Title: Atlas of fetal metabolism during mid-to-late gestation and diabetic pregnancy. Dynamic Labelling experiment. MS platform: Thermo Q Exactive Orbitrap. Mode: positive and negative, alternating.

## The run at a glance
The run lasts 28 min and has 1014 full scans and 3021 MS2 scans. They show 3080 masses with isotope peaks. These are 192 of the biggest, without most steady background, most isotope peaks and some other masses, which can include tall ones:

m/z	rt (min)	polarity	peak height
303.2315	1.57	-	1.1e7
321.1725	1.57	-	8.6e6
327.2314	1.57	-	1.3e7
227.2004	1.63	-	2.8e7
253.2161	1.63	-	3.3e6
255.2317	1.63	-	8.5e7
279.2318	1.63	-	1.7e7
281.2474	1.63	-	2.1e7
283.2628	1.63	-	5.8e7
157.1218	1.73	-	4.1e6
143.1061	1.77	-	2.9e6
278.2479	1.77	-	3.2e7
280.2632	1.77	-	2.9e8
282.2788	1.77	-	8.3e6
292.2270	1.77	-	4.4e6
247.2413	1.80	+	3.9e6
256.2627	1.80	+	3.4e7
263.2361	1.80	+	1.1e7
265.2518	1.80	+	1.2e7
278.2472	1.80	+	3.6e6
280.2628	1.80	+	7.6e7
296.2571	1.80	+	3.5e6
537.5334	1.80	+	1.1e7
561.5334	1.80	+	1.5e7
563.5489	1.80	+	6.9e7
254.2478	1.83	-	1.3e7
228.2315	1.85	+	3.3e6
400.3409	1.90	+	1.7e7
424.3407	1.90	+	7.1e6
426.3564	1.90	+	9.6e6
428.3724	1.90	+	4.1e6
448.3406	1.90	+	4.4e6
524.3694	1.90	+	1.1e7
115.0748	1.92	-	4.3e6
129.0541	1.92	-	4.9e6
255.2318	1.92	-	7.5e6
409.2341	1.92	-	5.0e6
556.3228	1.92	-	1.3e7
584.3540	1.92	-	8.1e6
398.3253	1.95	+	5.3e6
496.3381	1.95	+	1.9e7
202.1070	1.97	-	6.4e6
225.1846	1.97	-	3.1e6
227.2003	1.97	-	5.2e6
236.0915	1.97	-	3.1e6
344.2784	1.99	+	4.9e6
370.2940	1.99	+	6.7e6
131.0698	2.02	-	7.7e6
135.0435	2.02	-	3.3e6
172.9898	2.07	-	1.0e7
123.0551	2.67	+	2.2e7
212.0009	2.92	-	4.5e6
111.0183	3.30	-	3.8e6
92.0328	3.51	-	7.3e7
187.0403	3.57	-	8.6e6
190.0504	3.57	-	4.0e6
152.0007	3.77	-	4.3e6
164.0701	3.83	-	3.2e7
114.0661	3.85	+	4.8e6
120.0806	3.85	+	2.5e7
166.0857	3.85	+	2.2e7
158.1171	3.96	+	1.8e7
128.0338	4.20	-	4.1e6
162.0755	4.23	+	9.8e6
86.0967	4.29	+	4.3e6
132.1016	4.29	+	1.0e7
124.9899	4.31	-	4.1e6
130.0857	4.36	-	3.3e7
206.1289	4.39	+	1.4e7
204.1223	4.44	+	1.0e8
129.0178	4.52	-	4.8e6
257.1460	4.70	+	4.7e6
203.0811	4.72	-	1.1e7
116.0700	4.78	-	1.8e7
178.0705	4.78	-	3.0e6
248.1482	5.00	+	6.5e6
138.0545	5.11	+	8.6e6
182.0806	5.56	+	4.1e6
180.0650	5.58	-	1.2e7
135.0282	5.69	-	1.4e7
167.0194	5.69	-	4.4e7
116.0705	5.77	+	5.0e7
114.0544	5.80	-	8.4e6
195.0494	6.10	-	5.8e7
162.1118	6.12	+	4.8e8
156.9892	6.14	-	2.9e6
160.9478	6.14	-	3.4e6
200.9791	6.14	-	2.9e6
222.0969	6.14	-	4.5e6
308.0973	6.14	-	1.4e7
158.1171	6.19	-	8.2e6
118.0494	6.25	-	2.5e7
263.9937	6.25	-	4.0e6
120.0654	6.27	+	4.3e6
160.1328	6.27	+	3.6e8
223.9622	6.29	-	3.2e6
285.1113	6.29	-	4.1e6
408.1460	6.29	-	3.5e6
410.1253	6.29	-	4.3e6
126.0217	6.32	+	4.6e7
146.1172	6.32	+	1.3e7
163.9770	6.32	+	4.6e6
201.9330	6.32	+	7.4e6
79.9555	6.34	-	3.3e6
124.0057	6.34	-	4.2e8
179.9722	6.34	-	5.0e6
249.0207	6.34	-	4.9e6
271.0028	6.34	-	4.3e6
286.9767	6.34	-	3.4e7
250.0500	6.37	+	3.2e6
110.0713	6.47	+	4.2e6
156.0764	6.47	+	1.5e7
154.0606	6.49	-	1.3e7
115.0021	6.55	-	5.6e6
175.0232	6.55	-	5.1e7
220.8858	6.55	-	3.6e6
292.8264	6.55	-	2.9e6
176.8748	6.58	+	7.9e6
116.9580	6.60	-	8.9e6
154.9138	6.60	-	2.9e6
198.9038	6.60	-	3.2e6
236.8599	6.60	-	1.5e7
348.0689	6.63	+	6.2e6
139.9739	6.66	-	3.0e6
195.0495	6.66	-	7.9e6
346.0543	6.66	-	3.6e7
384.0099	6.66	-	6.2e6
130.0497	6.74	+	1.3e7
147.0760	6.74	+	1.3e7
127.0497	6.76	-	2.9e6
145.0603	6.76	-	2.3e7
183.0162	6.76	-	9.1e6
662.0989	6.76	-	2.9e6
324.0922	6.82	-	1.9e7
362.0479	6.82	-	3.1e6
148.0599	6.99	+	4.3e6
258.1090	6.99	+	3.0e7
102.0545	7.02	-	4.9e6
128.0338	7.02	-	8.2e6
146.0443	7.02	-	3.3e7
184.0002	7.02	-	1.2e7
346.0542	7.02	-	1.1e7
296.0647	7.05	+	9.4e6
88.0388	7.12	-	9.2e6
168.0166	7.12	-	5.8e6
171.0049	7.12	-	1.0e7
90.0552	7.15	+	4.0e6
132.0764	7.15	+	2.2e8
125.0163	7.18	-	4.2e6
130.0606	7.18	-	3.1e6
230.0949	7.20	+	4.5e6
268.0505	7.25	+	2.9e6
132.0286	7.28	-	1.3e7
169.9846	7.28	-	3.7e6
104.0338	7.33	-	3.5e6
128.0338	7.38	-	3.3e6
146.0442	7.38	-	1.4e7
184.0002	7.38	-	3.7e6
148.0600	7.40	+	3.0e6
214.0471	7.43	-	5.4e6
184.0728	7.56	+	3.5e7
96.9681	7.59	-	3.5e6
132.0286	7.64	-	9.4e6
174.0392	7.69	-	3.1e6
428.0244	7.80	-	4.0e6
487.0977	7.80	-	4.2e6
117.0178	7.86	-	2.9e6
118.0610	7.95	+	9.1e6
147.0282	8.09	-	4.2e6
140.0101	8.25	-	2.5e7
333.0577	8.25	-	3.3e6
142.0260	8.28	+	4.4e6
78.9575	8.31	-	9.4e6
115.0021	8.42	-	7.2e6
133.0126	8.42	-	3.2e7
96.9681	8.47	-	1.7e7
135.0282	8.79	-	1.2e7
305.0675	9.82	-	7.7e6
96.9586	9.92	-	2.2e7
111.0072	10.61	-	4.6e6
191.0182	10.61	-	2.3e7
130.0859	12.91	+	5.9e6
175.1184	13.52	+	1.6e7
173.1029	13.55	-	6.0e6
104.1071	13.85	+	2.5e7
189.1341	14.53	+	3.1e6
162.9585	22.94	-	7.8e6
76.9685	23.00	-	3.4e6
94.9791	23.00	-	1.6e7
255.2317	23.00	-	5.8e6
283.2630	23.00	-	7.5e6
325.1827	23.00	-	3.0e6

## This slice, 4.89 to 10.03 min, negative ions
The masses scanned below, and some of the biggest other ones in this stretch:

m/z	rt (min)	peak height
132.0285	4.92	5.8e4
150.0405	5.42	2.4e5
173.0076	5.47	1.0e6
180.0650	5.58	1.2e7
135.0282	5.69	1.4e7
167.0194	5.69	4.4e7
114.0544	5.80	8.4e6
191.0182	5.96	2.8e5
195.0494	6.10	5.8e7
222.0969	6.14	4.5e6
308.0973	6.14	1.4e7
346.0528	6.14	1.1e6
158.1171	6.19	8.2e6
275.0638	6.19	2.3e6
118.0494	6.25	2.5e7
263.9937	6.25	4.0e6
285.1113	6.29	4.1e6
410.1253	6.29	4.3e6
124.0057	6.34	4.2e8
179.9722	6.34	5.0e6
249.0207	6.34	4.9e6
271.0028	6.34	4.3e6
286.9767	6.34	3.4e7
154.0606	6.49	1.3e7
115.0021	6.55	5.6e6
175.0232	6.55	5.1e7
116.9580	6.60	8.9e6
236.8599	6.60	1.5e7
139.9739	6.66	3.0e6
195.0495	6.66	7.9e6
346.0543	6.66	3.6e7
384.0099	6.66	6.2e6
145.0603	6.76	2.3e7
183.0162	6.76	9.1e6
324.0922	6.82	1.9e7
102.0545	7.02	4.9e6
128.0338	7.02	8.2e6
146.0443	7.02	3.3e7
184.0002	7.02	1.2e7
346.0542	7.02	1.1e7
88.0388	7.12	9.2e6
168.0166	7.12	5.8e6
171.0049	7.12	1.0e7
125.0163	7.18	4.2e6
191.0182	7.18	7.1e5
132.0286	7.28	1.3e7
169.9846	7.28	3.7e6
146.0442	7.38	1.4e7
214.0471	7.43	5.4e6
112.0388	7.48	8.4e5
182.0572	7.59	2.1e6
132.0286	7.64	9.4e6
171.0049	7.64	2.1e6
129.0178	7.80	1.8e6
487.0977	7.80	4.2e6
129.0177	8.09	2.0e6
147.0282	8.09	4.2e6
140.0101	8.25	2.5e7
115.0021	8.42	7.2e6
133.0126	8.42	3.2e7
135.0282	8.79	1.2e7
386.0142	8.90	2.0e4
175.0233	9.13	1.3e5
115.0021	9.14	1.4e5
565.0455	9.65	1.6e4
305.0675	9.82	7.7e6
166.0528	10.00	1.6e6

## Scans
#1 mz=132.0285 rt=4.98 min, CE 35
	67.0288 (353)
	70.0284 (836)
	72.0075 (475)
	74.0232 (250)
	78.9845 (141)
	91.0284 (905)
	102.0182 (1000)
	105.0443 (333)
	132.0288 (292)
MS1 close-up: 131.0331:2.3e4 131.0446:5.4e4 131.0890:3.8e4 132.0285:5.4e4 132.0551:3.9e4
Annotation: Precursor loses CH2O to 102.0182, C2H4O2 to 72.0075. No confident formula. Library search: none. The spectrum may be mixed.

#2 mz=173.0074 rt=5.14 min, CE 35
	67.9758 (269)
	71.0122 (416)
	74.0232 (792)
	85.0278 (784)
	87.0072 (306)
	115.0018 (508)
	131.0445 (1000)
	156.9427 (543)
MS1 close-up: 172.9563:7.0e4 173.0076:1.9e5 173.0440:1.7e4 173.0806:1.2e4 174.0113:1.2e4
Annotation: Composition C6H5O6-; not identified further. A better scan would help confirm this. Some main peaks are unassigned, so the spectrum may be mixed.

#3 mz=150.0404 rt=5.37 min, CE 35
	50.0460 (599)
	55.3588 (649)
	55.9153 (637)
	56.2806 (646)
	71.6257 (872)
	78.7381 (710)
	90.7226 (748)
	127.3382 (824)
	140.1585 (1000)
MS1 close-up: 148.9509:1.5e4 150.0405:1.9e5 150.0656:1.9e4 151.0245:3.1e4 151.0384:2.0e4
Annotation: Ion formula probably C4H8NO5-. Some main peaks are unassigned, so the spectrum may be mixed.

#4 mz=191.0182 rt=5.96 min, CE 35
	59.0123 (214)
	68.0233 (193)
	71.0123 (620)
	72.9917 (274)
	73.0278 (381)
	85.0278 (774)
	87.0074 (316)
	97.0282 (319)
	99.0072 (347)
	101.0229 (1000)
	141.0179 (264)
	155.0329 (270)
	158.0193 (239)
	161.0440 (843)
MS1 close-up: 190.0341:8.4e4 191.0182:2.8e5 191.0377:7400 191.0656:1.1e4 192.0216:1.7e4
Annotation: Composition C6H7O7-; not identified further. A better scan would help confirm this. Some main peaks are unassigned, so the spectrum may be mixed.

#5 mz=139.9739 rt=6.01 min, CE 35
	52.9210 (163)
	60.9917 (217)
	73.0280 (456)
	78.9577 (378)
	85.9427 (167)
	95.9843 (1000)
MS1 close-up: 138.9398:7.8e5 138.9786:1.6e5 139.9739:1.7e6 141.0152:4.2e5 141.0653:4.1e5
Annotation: Precursor loses CO2 to 95.9843, 3 H2O to 85.9427. No confident formula. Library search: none.

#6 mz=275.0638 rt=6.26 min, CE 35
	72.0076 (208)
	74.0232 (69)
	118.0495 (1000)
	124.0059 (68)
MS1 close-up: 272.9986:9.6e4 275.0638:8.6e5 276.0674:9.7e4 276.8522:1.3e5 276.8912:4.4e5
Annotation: Formula candidates: C9H15N4O2S2- 0.10. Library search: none.

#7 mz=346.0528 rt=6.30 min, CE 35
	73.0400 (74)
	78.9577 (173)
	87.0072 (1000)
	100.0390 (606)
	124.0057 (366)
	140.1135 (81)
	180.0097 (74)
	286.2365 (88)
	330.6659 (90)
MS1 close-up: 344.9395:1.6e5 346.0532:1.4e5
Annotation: [M-H]- of C10H14N5O7P, probably adenosine 5'-monophosphate, Nc1ncnc2c1ncn2C1OC(COP(=O)(O)O)C(O)C1O. Class: Purine nucleotides. A better scan would help confirm this.
Ranked candidates for C10H14N5O7P [M-H]-: 0.77 adenosine 5'-monophosphate, Nc1ncnc2c1ncn2C1OC(COP(=O)(O)O)C(O)C1O; 0.23 none of these
Peak formulas, by exact mass: 73.0400 C2H5N2O-

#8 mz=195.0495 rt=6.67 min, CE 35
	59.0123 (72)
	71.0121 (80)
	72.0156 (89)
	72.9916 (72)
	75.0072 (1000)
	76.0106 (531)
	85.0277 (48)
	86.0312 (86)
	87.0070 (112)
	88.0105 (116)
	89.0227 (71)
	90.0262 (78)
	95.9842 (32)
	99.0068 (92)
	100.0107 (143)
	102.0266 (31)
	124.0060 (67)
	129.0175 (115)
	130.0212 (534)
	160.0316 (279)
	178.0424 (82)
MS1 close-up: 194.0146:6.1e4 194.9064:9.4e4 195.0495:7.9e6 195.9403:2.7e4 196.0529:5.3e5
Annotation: Composition C6H11O7-; not identified further. Some main peaks are unassigned, so the spectrum may be mixed.

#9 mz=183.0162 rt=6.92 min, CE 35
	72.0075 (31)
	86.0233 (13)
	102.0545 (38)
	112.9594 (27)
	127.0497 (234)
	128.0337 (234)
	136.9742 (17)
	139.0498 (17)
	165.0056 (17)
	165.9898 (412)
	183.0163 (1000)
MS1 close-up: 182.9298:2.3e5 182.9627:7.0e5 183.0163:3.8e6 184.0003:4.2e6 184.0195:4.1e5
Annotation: Ion formula probably C5H3N4O4-.

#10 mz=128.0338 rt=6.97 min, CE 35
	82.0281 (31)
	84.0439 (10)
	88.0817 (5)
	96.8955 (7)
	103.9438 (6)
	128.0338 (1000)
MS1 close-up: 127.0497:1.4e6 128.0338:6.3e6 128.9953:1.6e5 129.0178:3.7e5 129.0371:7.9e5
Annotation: Precursor loses CO2 to 84.0439, CH2O2 to 82.0281. No confident formula. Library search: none.

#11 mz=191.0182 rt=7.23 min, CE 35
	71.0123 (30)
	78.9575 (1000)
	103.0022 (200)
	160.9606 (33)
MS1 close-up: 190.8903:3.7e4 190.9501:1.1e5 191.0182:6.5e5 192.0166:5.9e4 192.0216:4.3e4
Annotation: Composition C6H7O7-; not identified further. A better scan would help confirm this. Some main peaks are unassigned, so the spectrum may be mixed.

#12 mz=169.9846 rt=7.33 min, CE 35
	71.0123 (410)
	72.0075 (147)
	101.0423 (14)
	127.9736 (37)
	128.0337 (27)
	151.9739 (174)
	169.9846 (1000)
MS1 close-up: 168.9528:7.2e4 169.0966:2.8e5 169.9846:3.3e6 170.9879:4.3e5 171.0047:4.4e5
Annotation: Precursor loses H2O to 151.9739, H3PO4 to 72.0075. No confident formula. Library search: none.

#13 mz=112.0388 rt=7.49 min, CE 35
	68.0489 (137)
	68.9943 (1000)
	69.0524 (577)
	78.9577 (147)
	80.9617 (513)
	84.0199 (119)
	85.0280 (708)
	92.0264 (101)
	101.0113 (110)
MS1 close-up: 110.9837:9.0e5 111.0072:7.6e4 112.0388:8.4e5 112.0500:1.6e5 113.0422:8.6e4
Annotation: Precursor loses HCN to 85.0280, CO2 to 68.0489. No confident formula. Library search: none.

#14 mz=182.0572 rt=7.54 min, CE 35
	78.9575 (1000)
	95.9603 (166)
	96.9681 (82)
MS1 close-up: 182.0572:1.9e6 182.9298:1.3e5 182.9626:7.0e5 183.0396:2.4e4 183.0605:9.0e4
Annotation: Reads as inorganic or metal-containing ion.

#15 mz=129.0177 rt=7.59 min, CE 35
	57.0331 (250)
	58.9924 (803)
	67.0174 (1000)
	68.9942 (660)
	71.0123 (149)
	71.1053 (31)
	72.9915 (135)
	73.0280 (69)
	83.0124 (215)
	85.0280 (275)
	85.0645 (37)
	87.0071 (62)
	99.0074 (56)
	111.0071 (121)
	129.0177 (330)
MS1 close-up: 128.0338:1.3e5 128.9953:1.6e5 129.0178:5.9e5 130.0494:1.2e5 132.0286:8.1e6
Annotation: Precursor loses H2O to 111.0071, CO2 to 85.0280, CH2O2 to 83.0124. No confident formula. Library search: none.

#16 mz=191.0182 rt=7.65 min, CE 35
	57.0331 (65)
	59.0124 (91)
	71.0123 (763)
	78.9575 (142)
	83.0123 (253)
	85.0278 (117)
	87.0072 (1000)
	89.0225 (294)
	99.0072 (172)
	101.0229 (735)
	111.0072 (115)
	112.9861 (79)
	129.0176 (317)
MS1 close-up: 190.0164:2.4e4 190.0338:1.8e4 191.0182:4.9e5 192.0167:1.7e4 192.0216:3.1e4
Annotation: Ion C6H7O7-, likely [M-H]- of C6H8O7; structure open. Some main peaks are unassigned, so the spectrum may be mixed.

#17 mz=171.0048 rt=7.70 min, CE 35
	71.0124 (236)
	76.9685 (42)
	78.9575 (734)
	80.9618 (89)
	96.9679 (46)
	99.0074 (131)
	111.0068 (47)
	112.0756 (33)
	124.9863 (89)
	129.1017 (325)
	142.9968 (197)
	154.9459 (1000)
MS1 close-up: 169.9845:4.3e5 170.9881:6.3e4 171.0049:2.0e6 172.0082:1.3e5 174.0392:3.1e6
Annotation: Composition C3H8O6P-; not identified further. A better scan would help confirm this. Some main peaks are unassigned, so the spectrum may be mixed.

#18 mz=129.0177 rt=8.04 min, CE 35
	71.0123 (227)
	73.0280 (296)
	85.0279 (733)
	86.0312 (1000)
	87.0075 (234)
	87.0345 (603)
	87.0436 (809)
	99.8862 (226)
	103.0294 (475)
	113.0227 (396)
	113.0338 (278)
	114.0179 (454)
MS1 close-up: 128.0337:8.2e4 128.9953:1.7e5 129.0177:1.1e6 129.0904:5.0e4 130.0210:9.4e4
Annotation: Precursor loses C2H2O to 87.0075, CO2 to 85.0279. No confident formula. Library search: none.

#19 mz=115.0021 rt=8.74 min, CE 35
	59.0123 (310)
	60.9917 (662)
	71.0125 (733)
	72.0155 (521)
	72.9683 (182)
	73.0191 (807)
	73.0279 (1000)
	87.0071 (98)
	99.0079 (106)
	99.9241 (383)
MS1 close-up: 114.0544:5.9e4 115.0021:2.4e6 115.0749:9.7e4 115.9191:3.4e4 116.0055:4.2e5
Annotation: Precursor loses CO2 to 71.0125. Fragments with one fitting formula: 99.0079 C4H3O3-. No confident formula. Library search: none.

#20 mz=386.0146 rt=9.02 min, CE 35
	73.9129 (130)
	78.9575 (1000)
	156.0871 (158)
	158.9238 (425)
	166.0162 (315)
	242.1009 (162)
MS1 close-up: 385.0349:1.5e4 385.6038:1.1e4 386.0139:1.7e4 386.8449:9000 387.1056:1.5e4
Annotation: Ion formula probably C9H14N3O10P2-. Some main peaks are unassigned, so the spectrum may be mixed. The spectrum may be mixed.

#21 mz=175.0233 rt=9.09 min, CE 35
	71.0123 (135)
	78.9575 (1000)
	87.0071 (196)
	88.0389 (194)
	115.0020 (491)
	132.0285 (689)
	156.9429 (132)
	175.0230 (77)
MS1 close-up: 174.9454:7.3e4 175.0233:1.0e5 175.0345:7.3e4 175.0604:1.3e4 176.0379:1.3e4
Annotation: Ion formula probably C6H7O6-. The call may need more than this one scan. Some main peaks are unassigned, so the spectrum may be mixed. The spectrum may be mixed.

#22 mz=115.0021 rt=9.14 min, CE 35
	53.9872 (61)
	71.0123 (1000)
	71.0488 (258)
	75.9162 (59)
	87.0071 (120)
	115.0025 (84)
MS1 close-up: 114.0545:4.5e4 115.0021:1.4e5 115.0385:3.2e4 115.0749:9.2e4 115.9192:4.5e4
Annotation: Precursor loses CO2 to 71.0123. No confident formula. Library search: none. The spectrum may be mixed.

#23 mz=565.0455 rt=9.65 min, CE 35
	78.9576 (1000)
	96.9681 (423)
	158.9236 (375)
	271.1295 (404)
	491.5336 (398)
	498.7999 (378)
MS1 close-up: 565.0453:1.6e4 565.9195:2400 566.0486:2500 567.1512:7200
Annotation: [M-H]- of C15H24N2O17P2; a weak lead is Uridine diphosphate glucose, O=c1nc(O)ccn1C1OC(COP(=O)(O)OP(=O)(O)OC2OC(CO)C(O)C(O)C2O)C(O)C1O or something close to it. Some main peaks are unassigned, so the spectrum may be mixed.

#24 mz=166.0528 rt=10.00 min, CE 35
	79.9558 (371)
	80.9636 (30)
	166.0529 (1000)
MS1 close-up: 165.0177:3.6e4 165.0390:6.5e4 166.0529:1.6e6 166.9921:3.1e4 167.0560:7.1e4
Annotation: Ion formula probably C7H9N3P-. Possibly formed in the source.

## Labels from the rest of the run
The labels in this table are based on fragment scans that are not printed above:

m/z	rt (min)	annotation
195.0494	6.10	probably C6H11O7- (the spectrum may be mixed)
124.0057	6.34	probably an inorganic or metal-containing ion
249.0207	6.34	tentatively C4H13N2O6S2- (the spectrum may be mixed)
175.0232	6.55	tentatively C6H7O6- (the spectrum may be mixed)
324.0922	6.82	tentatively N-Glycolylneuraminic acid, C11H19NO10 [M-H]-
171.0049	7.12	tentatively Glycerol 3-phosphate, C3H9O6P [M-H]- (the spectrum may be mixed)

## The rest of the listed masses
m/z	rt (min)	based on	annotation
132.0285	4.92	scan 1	unlabelled
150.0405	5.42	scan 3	tentatively C4H8NO5- (the spectrum may be mixed)
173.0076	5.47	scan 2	probably C6H5O6- (the spectrum may be mixed)
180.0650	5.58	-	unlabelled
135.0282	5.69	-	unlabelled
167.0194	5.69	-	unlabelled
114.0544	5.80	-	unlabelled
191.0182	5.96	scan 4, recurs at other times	probably C6H7O7- (the spectrum may be mixed) (perhaps background, or a peak's tail)
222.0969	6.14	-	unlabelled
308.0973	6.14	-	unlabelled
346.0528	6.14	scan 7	likely adenosine 5'-monophosphate, C10H14N5O7P [M-H]-
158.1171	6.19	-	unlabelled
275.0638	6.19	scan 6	unlabelled
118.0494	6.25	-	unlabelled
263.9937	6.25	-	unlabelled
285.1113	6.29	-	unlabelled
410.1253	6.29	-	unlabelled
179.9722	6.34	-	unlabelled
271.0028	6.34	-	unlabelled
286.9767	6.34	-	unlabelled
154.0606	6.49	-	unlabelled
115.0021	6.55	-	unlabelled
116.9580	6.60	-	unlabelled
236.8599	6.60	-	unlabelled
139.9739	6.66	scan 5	unlabelled
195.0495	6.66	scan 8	probably C6H11O7- (the spectrum may be mixed)
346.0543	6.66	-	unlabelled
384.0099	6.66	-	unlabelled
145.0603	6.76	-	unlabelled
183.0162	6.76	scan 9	tentatively C5H3N4O4-
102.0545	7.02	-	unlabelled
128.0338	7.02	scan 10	unlabelled
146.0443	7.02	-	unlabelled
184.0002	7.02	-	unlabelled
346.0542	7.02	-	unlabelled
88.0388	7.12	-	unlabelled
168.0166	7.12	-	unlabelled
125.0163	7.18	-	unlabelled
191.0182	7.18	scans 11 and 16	probably C6H8O7 [M-H]- (the spectrum may be mixed)
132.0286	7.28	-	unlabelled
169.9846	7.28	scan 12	unlabelled
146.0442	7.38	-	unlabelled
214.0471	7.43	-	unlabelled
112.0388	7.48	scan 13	unlabelled
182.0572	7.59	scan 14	probably an inorganic or metal-containing ion
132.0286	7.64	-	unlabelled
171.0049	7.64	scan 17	probably C3H8O6P- (the spectrum may be mixed)
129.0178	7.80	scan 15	unlabelled
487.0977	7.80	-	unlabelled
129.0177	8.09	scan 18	unlabelled
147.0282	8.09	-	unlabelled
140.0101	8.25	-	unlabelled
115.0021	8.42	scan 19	unlabelled
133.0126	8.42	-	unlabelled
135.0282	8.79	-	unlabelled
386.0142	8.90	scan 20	tentatively C9H14N3O10P2- (the spectrum may be mixed)
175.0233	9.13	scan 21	tentatively C6H7O6- (the spectrum may be mixed)
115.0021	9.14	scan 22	unlabelled
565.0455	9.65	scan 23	tentatively Uridine diphosphate glucose or an isomer, C15H24N2O17P2 [M-H]- (the spectrum may be mixed)
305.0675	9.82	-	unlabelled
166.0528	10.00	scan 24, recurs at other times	tentatively C7H9N3P- (perhaps background, or a peak's tail)